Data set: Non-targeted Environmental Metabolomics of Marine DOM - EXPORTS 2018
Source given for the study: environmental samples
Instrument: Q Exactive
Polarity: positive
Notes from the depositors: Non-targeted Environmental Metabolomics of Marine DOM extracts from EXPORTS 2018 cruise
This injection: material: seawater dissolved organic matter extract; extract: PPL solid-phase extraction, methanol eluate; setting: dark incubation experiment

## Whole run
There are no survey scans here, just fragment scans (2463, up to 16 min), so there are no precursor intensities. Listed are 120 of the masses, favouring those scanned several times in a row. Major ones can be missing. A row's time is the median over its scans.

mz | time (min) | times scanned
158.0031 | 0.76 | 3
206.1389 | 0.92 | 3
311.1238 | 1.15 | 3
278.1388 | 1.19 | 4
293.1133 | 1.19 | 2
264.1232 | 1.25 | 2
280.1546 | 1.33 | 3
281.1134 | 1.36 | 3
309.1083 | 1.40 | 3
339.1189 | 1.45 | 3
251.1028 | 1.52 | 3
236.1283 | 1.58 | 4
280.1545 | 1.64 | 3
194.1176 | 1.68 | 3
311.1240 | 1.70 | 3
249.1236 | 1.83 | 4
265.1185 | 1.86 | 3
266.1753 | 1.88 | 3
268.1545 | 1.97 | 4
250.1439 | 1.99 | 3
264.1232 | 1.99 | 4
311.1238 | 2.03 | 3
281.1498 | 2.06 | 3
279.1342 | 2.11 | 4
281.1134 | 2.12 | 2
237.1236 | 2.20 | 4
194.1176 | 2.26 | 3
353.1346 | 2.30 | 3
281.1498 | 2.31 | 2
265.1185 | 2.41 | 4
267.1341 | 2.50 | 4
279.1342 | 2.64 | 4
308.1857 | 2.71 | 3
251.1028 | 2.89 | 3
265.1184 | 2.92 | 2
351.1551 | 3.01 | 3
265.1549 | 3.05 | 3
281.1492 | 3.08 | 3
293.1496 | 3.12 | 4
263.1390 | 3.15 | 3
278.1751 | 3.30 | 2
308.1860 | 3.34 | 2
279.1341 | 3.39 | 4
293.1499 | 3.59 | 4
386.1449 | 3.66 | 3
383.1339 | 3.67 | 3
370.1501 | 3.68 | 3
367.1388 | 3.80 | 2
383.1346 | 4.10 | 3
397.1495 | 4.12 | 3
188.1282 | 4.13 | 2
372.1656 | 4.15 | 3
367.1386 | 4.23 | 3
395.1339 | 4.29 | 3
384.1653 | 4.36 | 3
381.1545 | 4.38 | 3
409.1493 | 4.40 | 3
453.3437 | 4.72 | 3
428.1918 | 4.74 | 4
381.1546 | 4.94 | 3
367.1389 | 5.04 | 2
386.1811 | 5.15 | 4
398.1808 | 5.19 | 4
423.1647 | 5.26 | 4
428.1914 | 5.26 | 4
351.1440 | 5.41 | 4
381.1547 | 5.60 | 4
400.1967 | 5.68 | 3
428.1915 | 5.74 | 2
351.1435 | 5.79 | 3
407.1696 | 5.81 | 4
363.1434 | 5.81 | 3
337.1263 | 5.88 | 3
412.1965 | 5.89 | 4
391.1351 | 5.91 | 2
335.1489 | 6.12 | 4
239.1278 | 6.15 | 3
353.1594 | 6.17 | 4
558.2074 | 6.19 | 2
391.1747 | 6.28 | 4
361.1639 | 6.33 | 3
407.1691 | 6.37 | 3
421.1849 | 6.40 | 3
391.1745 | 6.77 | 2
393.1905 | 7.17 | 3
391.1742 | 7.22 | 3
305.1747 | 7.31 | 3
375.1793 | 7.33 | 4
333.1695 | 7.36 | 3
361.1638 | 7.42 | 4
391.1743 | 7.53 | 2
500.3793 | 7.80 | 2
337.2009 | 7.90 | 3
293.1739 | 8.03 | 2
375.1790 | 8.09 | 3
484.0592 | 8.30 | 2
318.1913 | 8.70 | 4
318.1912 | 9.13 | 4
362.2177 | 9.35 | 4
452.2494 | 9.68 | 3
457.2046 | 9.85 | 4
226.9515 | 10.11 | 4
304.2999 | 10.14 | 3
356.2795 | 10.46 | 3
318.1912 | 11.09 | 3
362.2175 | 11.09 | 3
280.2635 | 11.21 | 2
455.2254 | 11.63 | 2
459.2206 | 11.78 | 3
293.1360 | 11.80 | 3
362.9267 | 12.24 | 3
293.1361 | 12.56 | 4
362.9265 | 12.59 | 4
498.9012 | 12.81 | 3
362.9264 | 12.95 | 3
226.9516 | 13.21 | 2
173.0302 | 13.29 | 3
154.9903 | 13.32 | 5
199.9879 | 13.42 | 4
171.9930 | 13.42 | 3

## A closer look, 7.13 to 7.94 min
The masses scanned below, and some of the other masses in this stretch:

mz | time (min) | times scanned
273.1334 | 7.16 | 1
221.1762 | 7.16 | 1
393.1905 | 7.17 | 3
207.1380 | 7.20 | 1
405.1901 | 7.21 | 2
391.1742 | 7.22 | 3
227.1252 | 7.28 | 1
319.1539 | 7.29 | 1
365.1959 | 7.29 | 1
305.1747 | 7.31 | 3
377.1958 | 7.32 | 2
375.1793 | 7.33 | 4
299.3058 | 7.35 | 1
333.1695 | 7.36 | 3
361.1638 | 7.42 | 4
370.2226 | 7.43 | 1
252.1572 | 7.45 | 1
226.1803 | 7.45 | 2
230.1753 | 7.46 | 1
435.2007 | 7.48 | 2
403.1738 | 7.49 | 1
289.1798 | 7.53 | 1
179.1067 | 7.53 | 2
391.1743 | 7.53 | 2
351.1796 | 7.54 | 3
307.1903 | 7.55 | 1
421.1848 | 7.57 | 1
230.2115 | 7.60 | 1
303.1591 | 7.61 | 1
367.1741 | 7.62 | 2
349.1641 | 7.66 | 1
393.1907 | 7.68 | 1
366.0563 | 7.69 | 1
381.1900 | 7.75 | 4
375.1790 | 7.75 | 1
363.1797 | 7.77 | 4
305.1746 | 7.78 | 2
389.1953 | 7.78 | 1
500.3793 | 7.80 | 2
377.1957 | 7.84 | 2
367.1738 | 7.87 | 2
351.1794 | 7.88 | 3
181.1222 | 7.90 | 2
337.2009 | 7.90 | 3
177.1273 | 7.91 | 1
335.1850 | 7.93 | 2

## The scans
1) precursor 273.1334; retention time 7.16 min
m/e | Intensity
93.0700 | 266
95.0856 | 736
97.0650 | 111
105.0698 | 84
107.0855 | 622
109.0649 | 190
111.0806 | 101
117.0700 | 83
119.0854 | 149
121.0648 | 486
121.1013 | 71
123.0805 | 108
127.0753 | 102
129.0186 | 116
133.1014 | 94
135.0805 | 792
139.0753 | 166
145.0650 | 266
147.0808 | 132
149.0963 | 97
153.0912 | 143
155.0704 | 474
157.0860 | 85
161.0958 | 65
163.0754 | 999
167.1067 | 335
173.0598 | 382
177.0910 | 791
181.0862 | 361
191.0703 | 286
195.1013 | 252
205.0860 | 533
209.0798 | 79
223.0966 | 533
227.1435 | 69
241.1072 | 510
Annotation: Ion C13H21O6+, likely [M+H]+ of C13H20O6; structure open. Confidence 0.98.
Peak assignments: m/z 241.1072 C12H17O5+ | m/z 223.0966 C12H15O4+ | m/z 205.0860 C12H13O3+ | m/z 195.1013 C11H15O3+ | m/z 191.0703 C11H11O3+ | m/z 181.0862 C10H13O3+ | m/z 177.0910 C11H13O2+ | m/z 173.0598 C11H9O2+ | m/z 167.1067 C10H15O2+ | m/z 163.0754 C10H11O2+ | m/z 161.0958 C11H13O+ | m/z 157.0860 C8H13O3+ | m/z 155.0704 C8H11O3+ | m/z 153.0912 C9H13O2+ | m/z 149.0963 C10H13O+ | m/z 147.0808 C10H11O+ | m/z 145.0650 C10H9O+ | m/z 139.0753 C8H11O2+ | m/z 135.0805 C9H11O+ | m/z 133.1014 C10H13+ | m/z 129.0186 C5H5O4+ | m/z 127.0753 C7H11O2+ | m/z 121.1013 C9H13+ | m/z 121.0648 C8H9O+ | m/z 119.0854 C9H11+ | m/z 117.0700 C9H9+ | m/z 111.0806 C7H11O+ | m/z 109.0649 C7H9O+ | m/z 107.0855 C8H11+ | m/z 105.0698 C8H9+ | m/z 97.0650 C6H9O+ | m/z 95.0856 C7H11+ | m/z 93.0700 C7H9+

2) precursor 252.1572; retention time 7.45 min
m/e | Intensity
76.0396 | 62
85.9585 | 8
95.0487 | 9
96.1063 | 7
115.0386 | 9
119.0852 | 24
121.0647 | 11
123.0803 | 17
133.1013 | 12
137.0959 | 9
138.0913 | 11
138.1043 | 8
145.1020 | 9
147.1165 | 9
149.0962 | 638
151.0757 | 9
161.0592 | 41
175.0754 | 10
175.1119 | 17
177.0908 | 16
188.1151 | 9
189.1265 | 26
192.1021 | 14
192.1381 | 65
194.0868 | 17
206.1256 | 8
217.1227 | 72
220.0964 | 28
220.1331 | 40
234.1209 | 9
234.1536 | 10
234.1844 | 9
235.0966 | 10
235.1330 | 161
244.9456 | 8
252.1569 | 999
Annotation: Ion C12H23NNaO3+, likely [M+Na]+ of C12H23NO3; structure open. Confidence 0.93. Likely class: Fatty Acyls. This ion alone may not settle the call.
Peak assignments: m/z 252.1569 C12H23NNaO3+ precursor | m/z 192.1381 C12H18NO+ | m/z 149.0962 C10H13O+ | m/z 76.0396 C2H6NO2+

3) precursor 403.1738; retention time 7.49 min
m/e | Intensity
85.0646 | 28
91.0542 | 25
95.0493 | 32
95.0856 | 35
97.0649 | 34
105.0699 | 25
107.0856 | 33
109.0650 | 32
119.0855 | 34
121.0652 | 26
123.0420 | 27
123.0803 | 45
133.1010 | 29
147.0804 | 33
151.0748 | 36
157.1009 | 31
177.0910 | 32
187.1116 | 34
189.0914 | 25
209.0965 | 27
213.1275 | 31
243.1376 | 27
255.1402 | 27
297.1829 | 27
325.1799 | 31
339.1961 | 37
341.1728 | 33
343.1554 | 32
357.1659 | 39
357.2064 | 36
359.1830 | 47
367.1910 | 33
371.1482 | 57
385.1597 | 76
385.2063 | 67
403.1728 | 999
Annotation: Ion formula probably C20H28NaO7+. A better scan would help confirm this. Confidence 0.69.
Peak assignments: m/z 403.1728 C20H28NaO7+ precursor | m/z 359.1830 C19H28NaO5+ | m/z 343.1554 C20H23O5+ | m/z 341.1728 C19H26NaO4+ | m/z 297.1829 C18H26NaO2+ | m/z 243.1376 C16H19O2+ | m/z 213.1275 C15H17O+ | m/z 209.0965 C15H13O+ | m/z 189.0914 C12H13O2+ | m/z 187.1116 C13H15O+ | m/z 177.0910 C11H13O2+ | m/z 157.1009 C12H13+ | m/z 151.0748 C9H11O2+ | m/z 147.0804 C10H11O+ | m/z 133.1010 C10H13+ | m/z 123.0420 C5H8NaO2+ | m/z 121.0652 C8H9O+ | m/z 119.0855 C9H11+ | m/z 109.0650 C7H9O+ | m/z 107.0856 C8H11+ | m/z 105.0699 C8H9+ | m/z 97.0649 C6H9O+ | m/z 95.0856 C7H11+ | m/z 95.0493 C6H7O+ | m/z 91.0542 C7H7+ | m/z 85.0646 C5H9O+

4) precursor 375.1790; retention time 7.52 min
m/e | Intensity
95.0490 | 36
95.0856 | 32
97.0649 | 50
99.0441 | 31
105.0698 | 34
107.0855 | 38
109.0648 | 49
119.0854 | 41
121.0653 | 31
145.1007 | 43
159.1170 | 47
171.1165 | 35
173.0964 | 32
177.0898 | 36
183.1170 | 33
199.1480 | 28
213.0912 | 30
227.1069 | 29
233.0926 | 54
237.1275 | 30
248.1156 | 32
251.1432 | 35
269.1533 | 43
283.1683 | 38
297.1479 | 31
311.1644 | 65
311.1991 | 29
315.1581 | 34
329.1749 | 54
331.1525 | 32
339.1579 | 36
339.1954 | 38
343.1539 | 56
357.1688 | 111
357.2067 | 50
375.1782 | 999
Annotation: Ion formula probably C21H27O6+. A better scan would help confirm this. Confidence 0.88.
Peak assignments: m/z 375.1782 C21H27O6+ precursor | m/z 357.1688 C21H25O5+ | m/z 343.1539 C20H23O5+ | m/z 329.1749 C20H25O4+ | m/z 315.1581 C19H23O4+ | m/z 311.1644 C20H23O3+ | m/z 297.1479 C19H21O3+ | m/z 283.1683 C19H23O2+ | m/z 269.1533 C18H21O2+ | m/z 251.1432 C18H19O+ | m/z 237.1275 C17H17O+ | m/z 227.1069 C15H15O2+ | m/z 213.0912 C14H13O2+ | m/z 199.1480 C15H19+ | m/z 183.1170 C14H15+ | m/z 173.0964 C12H13O+ | m/z 171.1165 C13H15+ | m/z 159.1170 C12H15+ | m/z 145.1007 C11H13+ | m/z 121.0653 C8H9O+ | m/z 119.0854 C9H11+ | m/z 109.0648 C7H9O+ | m/z 107.0855 C8H11+ | m/z 105.0698 C8H9+ | m/z 99.0441 C5H7O2+ | m/z 97.0649 C6H9O+ | m/z 95.0856 C7H11+ | m/z 95.0490 C6H7O+

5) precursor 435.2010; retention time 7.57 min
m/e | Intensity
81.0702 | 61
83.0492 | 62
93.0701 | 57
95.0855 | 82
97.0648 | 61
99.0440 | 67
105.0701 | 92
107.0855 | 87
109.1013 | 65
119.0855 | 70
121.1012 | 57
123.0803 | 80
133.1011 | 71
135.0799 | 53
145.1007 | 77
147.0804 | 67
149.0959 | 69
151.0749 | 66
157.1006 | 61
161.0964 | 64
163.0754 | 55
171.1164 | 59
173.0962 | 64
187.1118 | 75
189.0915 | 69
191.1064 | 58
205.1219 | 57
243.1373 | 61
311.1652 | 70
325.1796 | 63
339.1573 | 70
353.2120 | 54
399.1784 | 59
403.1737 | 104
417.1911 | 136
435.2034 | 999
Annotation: Ion formula probably C23H31O8+. Confidence 0.81.
Peak assignments: m/z 435.2034 C23H31O8+ precursor | m/z 417.1911 C23H29O7+ | m/z 325.1796 C21H25O3+ | m/z 311.1652 C20H23O3+ | m/z 243.1373 C16H19O2+ | m/z 205.1219 C13H17O2+ | m/z 191.1064 C12H15O2+ | m/z 189.0915 C12H13O2+ | m/z 187.1118 C13H15O+ | m/z 173.0962 C12H13O+ | m/z 171.1164 C13H15+ | m/z 163.0754 C10H11O2+ | m/z 161.0964 C11H13O+ | m/z 157.1006 C12H13+ | m/z 151.0749 C9H11O2+ | m/z 149.0959 C10H13O+ | m/z 147.0804 C10H11O+ | m/z 145.1007 C11H13+ | m/z 135.0799 C9H11O+ | m/z 133.1011 C10H13+ | m/z 121.1012 C9H13+ | m/z 119.0855 C9H11+ | m/z 109.1013 C8H13+ | m/z 107.0855 C8H11+ | m/z 105.0701 C8H9+ | m/z 99.0440 C5H7O2+ | m/z 97.0648 C6H9O+ | m/z 95.0855 C7H11+ | m/z 93.0701 C7H9+ | m/z 83.0492 C5H7O+ | m/z 81.0702 C6H9+

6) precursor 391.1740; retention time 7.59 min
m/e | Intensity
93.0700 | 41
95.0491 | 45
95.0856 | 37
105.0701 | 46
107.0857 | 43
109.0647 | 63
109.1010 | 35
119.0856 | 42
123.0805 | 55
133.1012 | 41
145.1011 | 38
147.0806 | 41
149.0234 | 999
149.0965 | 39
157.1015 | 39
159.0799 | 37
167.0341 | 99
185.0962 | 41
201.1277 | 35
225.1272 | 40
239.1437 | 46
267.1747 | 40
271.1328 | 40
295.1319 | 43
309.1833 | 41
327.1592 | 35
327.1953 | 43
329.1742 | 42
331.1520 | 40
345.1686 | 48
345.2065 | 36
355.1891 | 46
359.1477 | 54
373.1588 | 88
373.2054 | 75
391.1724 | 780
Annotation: Fragments with one fitting formula: 109.0647 C7H9O+. Tentative formulas, best first: C21H27O7+ 0.23.

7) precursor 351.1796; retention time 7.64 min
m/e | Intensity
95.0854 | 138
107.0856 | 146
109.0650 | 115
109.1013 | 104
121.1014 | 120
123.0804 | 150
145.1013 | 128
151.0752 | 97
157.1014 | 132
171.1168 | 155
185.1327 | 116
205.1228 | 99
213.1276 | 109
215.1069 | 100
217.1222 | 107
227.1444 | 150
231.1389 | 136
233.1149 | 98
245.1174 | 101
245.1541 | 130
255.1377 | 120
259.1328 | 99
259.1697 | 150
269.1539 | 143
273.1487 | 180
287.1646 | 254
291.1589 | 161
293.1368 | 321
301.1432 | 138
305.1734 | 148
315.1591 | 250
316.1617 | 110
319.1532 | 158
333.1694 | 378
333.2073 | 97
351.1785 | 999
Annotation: Ion C19H27O6+, likely [M+H]+ of C19H26O6; structure open. Confidence 0.84.
Peak assignments: m/z 351.1785 C19H27O6+ precursor | m/z 333.1694 C19H25O5+ | m/z 319.1532 C18H23O5+ | m/z 315.1591 C19H23O4+ | m/z 301.1432 C18H21O4+ | m/z 291.1589 C17H23O4+ | m/z 287.1646 C18H23O3+ | m/z 273.1487 C17H21O3+ | m/z 269.1539 C18H21O2+ | m/z 259.1697 C17H23O2+ | m/z 259.1328 C16H19O3+ | m/z 255.1377 C17H19O2+ | m/z 245.1541 C16H21O2+ | m/z 245.1174 C15H17O3+ | m/z 231.1389 C15H19O2+ | m/z 217.1222 C14H17O2+ | m/z 215.1069 C14H15O2+ | m/z 213.1276 C15H17O+ | m/z 205.1228 C13H17O2+ | m/z 185.1327 C14H17+ | m/z 171.1168 C13H15+ | m/z 157.1014 C12H13+ | m/z 151.0752 C9H11O2+ | m/z 145.1013 C11H13+ | m/z 121.1014 C9H13+ | m/z 109.1013 C8H13+ | m/z 109.0650 C7H9O+ | m/z 107.0856 C8H11+ | m/z 95.0854 C7H11+

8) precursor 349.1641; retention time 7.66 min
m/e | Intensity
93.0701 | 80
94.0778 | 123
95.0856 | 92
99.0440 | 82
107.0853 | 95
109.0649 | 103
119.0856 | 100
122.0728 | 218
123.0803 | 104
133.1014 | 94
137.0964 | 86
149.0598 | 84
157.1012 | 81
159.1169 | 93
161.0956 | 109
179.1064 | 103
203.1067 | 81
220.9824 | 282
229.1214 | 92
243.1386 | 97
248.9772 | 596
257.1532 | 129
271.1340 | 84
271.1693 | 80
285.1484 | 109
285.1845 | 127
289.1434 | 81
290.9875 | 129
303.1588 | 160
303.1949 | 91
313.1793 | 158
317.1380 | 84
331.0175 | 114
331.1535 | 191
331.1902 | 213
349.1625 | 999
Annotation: Mass differences fit H2O to 331.1535, CH4O to 317.1380, CH2O2 to 303.1588, CH2O2 + H2O to 285.1484. Fragments with one fitting formula: 159.1169 C12H15+, 157.1012 C12H13+, 137.0964 C9H13O+, 133.1014 C10H13+, 119.0856 C9H11+, 109.0649 C7H9O+, 107.0853 C8H11+, 99.0440 C5H7O2+, 95.0856 C7H11+, 93.0701 C7H9+.

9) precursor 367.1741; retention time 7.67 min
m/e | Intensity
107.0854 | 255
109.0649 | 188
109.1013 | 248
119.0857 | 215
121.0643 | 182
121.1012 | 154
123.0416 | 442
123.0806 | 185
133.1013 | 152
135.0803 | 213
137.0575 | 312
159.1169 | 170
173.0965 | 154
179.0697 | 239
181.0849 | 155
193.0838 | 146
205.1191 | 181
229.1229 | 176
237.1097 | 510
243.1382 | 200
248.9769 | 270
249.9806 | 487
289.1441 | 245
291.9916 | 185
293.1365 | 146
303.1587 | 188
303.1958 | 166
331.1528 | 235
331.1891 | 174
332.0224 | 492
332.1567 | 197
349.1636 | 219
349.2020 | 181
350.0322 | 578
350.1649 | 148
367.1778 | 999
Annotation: Mass differences fit H2O to 349.1636, 2 H2O to 331.1528, CH2O2 + H2O to 303.1587. Fragments with one fitting formula: 159.1169 C12H15+, 135.0803 C9H11O+, 133.1013 C10H13+, 121.1012 C9H13+, 119.0857 C9H11+, 109.1013 C8H13+, 109.0649 C7H9O+, 107.0854 C8H11+.

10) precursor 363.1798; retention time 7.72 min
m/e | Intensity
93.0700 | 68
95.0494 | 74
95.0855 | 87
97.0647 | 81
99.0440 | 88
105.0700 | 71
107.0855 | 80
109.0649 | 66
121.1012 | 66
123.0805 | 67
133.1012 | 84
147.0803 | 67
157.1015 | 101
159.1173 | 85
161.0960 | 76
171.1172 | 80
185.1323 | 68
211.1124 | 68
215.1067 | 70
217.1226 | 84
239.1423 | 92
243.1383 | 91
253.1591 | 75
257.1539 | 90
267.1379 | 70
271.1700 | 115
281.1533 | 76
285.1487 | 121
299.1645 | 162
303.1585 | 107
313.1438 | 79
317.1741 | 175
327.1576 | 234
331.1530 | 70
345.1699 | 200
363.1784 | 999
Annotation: Ion C20H27O6+, likely [M+H]+ of C20H26O6; structure open. Confidence 0.92.
Peak assignments: m/z 363.1784 C20H27O6+ precursor | m/z 345.1699 C20H25O5+ | m/z 331.1530 C19H23O5+ | m/z 317.1741 C19H25O4+ | m/z 313.1438 C19H21O4+ | m/z 303.1585 C18H23O4+ | m/z 299.1645 C19H23O3+ | m/z 285.1487 C18H21O3+ | m/z 281.1533 C19H21O2+ | m/z 271.1700 C18H23O2+ | m/z 267.1379 C18H19O2+ | m/z 257.1539 C17H21O2+ | m/z 253.1591 C18H21O+ | m/z 243.1383 C16H19O2+ | m/z 239.1423 C17H19O+ | m/z 217.1226 C14H17O2+ | m/z 215.1067 C14H15O2+ | m/z 211.1124 C15H15O+ | m/z 185.1323 C14H17+ | m/z 171.1172 C13H15+ | m/z 161.0960 C11H13O+ | m/z 159.1173 C12H15+ | m/z 157.1015 C12H13+ | m/z 147.0803 C10H11O+ | m/z 133.1012 C10H13+ | m/z 121.1012 C9H13+ | m/z 109.0649 C7H9O+ | m/z 107.0855 C8H11+ | m/z 105.0700 C8H9+ | m/z 99.0440 C5H7O2+ | m/z 97.0647 C6H9O+ | m/z 95.0855 C7H11+ | m/z 95.0494 C6H7O+ | m/z 93.0700 C7H9+

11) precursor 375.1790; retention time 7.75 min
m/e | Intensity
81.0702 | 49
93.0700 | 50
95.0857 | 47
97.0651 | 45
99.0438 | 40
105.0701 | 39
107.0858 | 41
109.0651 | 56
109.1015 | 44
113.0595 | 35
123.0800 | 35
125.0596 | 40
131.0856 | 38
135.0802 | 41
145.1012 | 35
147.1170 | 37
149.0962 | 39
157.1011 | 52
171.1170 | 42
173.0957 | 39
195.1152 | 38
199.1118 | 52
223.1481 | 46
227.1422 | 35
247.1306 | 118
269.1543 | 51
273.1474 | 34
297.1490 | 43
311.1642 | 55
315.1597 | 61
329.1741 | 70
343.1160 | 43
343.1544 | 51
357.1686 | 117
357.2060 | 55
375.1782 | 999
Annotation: Ion formula C21H27O6+; adduct and structure open. A better scan would help confirm this. Confidence 0.93.
Peak assignments: m/z 375.1782 C21H27O6+ precursor | m/z 357.1686 C21H25O5+ | m/z 343.1544 C20H23O5+ | m/z 329.1741 C20H25O4+ | m/z 315.1597 C19H23O4+ | m/z 311.1642 C20H23O3+ | m/z 297.1490 C19H21O3+ | m/z 269.1543 C18H21O2+ | m/z 227.1422 C16H19O+ | m/z 223.1481 C17H19+ | m/z 199.1118 C14H15O+ | m/z 173.0957 C12H13O+ | m/z 171.1170 C13H15+ | m/z 157.1011 C12H13+ | m/z 149.0962 C10H13O+ | m/z 147.1170 C11H15+ | m/z 145.1012 C11H13+ | m/z 135.0802 C9H11O+ | m/z 131.0856 C10H11+ | m/z 125.0596 C7H9O2+ | m/z 113.0595 C6H9O2+ | m/z 109.1015 C8H13+ | m/z 109.0651 C7H9O+ | m/z 107.0858 C8H11+ | m/z 105.0701 C8H9+ | m/z 99.0438 C5H7O2+ | m/z 97.0651 C6H9O+ | m/z 95.0857 C7H11+ | m/z 93.0700 C7H9+ | m/z 81.0702 C6H9+

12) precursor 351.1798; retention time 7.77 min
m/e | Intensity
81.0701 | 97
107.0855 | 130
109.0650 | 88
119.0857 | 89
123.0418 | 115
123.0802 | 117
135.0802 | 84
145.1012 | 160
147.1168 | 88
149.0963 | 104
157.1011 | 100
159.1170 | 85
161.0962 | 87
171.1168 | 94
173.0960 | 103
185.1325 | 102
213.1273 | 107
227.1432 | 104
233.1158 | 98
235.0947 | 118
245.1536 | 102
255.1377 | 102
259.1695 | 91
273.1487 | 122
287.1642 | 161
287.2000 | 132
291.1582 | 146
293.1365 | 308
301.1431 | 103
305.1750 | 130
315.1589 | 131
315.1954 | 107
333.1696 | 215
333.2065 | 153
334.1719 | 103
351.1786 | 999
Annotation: Ion C19H27O6+, likely [M+H]+ of C19H26O6; structure open. Confidence 0.92.
Peak assignments: m/z 351.1786 C19H27O6+ precursor | m/z 333.1696 C19H25O5+ | m/z 315.1589 C19H23O4+ | m/z 305.1750 C18H25O4+ | m/z 301.1431 C18H21O4+ | m/z 291.1582 C17H23O4+ | m/z 287.1642 C18H23O3+ | m/z 273.1487 C17H21O3+ | m/z 259.1695 C17H23O2+ | m/z 255.1377 C17H19O2+ | m/z 245.1536 C16H21O2+ | m/z 227.1432 C16H19O+ | m/z 213.1273 C15H17O+ | m/z 185.1325 C14H17+ | m/z 173.0960 C12H13O+ | m/z 171.1168 C13H15+ | m/z 161.0962 C11H13O+ | m/z 159.1170 C12H15+ | m/z 157.1011 C12H13+ | m/z 149.0963 C10H13O+ | m/z 147.1168 C11H15+ | m/z 145.1012 C11H13+ | m/z 135.0802 C9H11O+ | m/z 119.0857 C9H11+ | m/z 109.0650 C7H9O+ | m/z 107.0855 C8H11+ | m/z 81.0701 C6H9+

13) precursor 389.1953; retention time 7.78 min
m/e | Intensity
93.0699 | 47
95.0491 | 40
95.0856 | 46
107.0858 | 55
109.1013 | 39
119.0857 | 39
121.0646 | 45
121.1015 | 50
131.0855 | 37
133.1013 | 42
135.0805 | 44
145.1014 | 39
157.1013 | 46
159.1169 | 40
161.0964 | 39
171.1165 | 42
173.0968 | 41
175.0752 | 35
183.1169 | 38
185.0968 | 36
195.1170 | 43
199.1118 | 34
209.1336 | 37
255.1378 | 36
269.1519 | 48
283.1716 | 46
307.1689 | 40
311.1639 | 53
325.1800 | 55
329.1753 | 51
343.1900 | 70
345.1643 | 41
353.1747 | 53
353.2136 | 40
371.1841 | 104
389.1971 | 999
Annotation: Ion formula C22H29O6+; adduct and structure open. Confidence 1.00.
Peak assignments: m/z 389.1971 C22H29O6+ precursor | m/z 371.1841 C22H27O5+ | m/z 353.1747 C22H25O4+ | m/z 343.1900 C21H27O4+ | m/z 329.1753 C20H25O4+ | m/z 325.1800 C21H25O3+ | m/z 311.1639 C20H23O3+ | m/z 307.1689 C21H23O2+ | m/z 255.1378 C17H19O2+ | m/z 199.1118 C14H15O+ | m/z 195.1170 C15H15+ | m/z 185.0968 C13H13O+ | m/z 183.1169 C14H15+ | m/z 175.0752 C11H11O2+ | m/z 173.0968 C12H13O+ | m/z 171.1165 C13H15+ | m/z 161.0964 C11H13O+ | m/z 159.1169 C12H15+ | m/z 157.1013 C12H13+ | m/z 145.1014 C11H13+ | m/z 135.0805 C9H11O+ | m/z 133.1013 C10H13+ | m/z 131.0855 C10H11+ | m/z 121.1015 C9H13+ | m/z 121.0646 C8H9O+ | m/z 119.0857 C9H11+ | m/z 109.1013 C8H13+ | m/z 107.0858 C8H11+ | m/z 95.0856 C7H11+ | m/z 95.0491 C6H7O+ | m/z 93.0699 C7H9+

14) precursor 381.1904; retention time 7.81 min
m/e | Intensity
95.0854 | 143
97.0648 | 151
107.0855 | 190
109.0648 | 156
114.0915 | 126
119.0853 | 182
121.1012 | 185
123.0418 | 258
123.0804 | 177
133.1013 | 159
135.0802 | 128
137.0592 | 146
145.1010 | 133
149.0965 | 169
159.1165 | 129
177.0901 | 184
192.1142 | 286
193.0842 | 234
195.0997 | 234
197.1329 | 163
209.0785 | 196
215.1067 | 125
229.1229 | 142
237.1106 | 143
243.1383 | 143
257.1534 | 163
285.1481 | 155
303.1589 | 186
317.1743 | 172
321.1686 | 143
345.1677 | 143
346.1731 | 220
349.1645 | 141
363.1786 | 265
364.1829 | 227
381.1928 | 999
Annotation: Ion formula probably C20H29O7+. Confidence 0.83.
Peak assignments: m/z 381.1928 C20H29O7+ precursor | m/z 349.1645 C19H25O6+ | m/z 321.1686 C18H25O5+ | m/z 317.1743 C19H25O4+ | m/z 303.1589 C18H23O4+ | m/z 285.1481 C18H21O3+ | m/z 257.1534 C17H21O2+ | m/z 243.1383 C16H19O2+ | m/z 229.1229 C15H17O2+ | m/z 215.1067 C14H15O2+ | m/z 197.1329 C15H17+ | m/z 192.1142 C12H16O2+• | m/z 177.0901 C11H13O2+ | m/z 159.1165 C12H15+ | m/z 149.0965 C10H13O+ | m/z 145.1010 C11H13+ | m/z 137.0592 C8H9O2+ | m/z 135.0802 C9H11O+ | m/z 133.1013 C10H13+ | m/z 121.1012 C9H13+ | m/z 119.0853 C9H11+ | m/z 109.0648 C7H9O+ | m/z 107.0855 C8H11+ | m/z 97.0648 C6H9O+ | m/z 95.0854 C7H11+

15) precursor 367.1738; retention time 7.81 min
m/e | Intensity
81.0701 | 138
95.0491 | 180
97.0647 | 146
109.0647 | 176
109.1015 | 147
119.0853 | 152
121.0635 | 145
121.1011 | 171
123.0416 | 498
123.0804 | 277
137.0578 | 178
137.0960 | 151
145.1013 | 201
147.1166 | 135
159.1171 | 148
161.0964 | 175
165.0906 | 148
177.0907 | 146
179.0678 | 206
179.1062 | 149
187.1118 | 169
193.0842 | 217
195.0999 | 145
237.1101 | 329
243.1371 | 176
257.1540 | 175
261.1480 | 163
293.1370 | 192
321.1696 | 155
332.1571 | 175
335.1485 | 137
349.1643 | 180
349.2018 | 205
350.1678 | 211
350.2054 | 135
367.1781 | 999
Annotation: Mass differences fit H2O to 349.1643, CH4O to 335.1485. Fragments with one fitting formula: 159.1171 C12H15+, 147.1166 C11H15+, 145.1013 C11H13+, 137.0960 C9H13O+, 121.1011 C9H13+, 119.0853 C9H11+, 109.1015 C8H13+, 109.0647 C7H9O+, 97.0647 C6H9O+, 95.0491 C6H7O+, 81.0701 C6H9+. Tentative formulas, best first: C17H28NaO7+ 0.09.

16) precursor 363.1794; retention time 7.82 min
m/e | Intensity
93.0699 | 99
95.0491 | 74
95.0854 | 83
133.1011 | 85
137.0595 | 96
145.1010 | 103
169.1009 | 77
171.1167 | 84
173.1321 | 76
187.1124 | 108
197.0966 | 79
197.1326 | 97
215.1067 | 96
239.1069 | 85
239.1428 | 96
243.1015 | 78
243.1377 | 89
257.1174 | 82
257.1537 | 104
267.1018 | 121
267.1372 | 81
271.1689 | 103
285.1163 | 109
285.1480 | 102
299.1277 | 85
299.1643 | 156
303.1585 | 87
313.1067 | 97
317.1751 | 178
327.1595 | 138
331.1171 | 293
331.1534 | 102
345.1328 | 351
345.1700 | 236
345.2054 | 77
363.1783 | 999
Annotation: Ion formula probably C20H27O6+. Confidence 0.57.
Peak assignments: m/z 363.1783 C20H27O6+ precursor | m/z 345.1700 C20H25O5+ | m/z 331.1534 C19H23O5+ | m/z 327.1595 C20H23O4+ | m/z 317.1751 C19H25O4+ | m/z 303.1585 C18H23O4+ | m/z 299.1643 C19H23O3+ | m/z 299.1277 C18H19O4+ | m/z 285.1480 C18H21O3+ | m/z 271.1689 C18H23O2+ | m/z 267.1372 C18H19O2+ | m/z 267.1018 C17H15O3+ | m/z 257.1537 C17H21O2+ | m/z 257.1174 C16H17O3+ | m/z 243.1377 C16H19O2+ | m/z 243.1015 C15H15O3+ | m/z 239.1428 C17H19O+ | m/z 215.1067 C14H15O2+ | m/z 197.1326 C15H17+ | m/z 197.0966 C14H13O+ | m/z 187.1124 C13H15O+ | m/z 173.1321 C13H17+ | m/z 171.1167 C13H15+ | m/z 169.1009 C13H13+ | m/z 145.1010 C11H13+ | m/z 137.0595 C8H9O2+ | m/z 133.1011 C10H13+ | m/z 95.0854 C7H11+ | m/z 95.0491 C6H7O+ | m/z 93.0699 C7H9+

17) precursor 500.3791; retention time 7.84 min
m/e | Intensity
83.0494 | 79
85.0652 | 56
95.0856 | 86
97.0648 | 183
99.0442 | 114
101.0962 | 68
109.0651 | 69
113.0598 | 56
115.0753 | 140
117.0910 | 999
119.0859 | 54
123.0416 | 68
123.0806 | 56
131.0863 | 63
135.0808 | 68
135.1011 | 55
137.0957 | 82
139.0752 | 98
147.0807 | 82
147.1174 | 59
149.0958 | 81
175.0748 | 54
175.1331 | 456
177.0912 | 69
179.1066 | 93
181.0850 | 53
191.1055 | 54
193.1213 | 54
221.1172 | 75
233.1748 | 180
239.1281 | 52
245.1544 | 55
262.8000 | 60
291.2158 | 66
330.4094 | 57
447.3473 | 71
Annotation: [M+NH4]+ of C24H50O9; probably PPG (8), CC(O)COC(C)COC(C)COC(C)COC(C)COC(C)COC(C)COC(C)CO or a near isomer. Confidence 0.74.
Peak assignments: m/z 245.1544 C16H21O2+ | m/z 239.1281 C13H19O4+ | m/z 233.1748 C12H25O4+ | m/z 221.1172 C13H17O3+ | m/z 179.1066 C11H15O2+ | m/z 177.0912 C11H13O2+ | m/z 175.1331 C9H19O3+ | m/z 175.0748 C11H11O2+ | m/z 149.0958 C10H13O+ | m/z 147.1174 C11H15+ | m/z 147.0807 C10H11O+ | m/z 139.0752 C8H11O2+ | m/z 137.0957 C9H13O+ | m/z 135.1011 C6H15O3+ | m/z 135.0808 C9H11O+ | m/z 131.0863 C10H11+ | m/z 119.0859 C9H11+ | m/z 117.0910 C6H13O2+ | m/z 115.0753 C6H11O2+ | m/z 113.0598 C6H9O2+ | m/z 109.0651 C7H9O+ | m/z 101.0962 C6H13O+ | m/z 99.0442 C5H7O2+ | m/z 97.0648 C6H9O+ | m/z 95.0856 C7H11+ | m/z 85.0652 C5H9O+ | m/z 83.0494 C5H7O+
Candidates for C24H50O9 [M+NH4]+, with the chance of each: PPG (8), CC(O)COC(C)COC(C)COC(C)COC(C)COC(C)COC(C)COC(C)CO: 0.43 | not listed: 0.57

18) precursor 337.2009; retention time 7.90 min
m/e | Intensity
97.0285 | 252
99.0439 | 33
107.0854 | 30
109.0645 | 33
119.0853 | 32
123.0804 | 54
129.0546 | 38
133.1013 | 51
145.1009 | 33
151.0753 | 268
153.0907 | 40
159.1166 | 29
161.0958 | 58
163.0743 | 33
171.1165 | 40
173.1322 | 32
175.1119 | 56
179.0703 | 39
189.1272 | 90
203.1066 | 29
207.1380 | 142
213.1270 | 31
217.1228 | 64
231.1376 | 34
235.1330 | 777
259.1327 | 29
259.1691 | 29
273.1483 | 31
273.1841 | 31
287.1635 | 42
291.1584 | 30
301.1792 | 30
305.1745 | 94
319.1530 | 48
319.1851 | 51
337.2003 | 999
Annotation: Ion C19H29O5+, likely [M+H]+ of C19H28O5; structure open. Confidence 0.83.
Peak assignments: m/z 337.2003 C19H29O5+ precursor | m/z 305.1745 C18H25O4+ | m/z 287.1635 C18H23O3+ | m/z 235.1330 C14H19O3+ | m/z 231.1376 C15H19O2+ | m/z 217.1228 C14H17O2+ | m/z 207.1380 C13H19O2+ | m/z 189.1272 C13H17O+ | m/z 179.0703 C10H11O3+ | m/z 175.1119 C12H15O+ | m/z 173.1322 C13H17+ | m/z 171.1165 C13H15+ | m/z 161.0958 C11H13O+ | m/z 153.0907 C9H13O2+ | m/z 151.0753 C9H11O2+ | m/z 145.1009 C11H13+ | m/z 133.1013 C10H13+ | m/z 129.0546 C6H9O3+ | m/z 119.0853 C9H11+ | m/z 109.0645 C7H9O+ | m/z 99.0439 C5H7O2+ | m/z 97.0285 C5H5O2+

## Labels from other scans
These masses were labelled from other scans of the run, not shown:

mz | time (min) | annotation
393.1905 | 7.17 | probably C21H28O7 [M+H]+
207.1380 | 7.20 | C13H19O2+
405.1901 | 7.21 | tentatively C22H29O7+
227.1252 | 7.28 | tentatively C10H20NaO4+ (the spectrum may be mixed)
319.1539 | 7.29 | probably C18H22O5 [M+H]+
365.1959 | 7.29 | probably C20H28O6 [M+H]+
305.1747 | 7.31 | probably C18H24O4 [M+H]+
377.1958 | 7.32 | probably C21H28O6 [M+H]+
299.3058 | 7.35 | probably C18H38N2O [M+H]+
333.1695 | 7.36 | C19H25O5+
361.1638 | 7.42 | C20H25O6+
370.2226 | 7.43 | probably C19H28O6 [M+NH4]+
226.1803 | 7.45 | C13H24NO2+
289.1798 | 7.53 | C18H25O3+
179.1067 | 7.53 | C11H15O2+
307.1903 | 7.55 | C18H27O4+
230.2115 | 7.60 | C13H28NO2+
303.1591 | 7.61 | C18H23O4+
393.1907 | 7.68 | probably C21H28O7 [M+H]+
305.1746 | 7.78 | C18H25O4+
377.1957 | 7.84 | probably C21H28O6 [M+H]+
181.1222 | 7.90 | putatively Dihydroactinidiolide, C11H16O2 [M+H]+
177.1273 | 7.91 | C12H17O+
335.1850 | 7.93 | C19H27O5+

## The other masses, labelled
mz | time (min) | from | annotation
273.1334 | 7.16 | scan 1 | probably C13H20O6 [M+H]+
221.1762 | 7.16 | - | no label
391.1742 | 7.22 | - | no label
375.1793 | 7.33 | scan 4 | tentatively C21H27O6+
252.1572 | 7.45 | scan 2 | probably C12H23NO3 [M+Na]+
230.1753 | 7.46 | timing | probably [M+H]+ of the molecule that gives 252.1572 (C12H23NO3)
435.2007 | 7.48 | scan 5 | tentatively C23H31O8+
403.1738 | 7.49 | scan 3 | tentatively C20H28NaO7+
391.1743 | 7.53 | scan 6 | no label
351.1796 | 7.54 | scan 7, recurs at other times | probably C19H26O6 [M+H]+ (perhaps background, or a peak's tail)
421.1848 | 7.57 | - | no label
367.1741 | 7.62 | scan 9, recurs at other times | no label (perhaps background, or a peak's tail)
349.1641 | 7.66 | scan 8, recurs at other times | no label (perhaps background, or a peak's tail)
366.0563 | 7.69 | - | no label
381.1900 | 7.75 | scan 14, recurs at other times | tentatively C20H29O7+ (perhaps background, or a peak's tail)
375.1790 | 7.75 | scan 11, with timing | probably [M+H-H2O]+ of the molecule that gives 393.1907 (C21H28O7)
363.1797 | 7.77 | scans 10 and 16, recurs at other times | probably C20H26O6 [M+H]+ (perhaps background, or a peak's tail)
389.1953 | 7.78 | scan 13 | C22H29O6+
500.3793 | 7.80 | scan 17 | likely PPG (8) or an isomer, C24H50O9 [M+NH4]+, usually a lab contaminant
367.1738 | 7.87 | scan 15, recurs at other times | no label (perhaps background, or a peak's tail)
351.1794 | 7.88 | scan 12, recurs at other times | probably C19H26O6 [M+H]+ (perhaps background, or a peak's tail)
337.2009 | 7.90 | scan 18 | probably C19H28O5 [M+H]+

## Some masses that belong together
- At 7.45 min, 2 masses probably come from one molecule, C12H23NO3: 252.1572 [M+Na]+ and 230.1753 [M+H]+.
- At 7.68 min, 2 masses probably come from one molecule, C21H28O7: 393.1907 [M+H]+ and 375.1790 [M+H-H2O]+.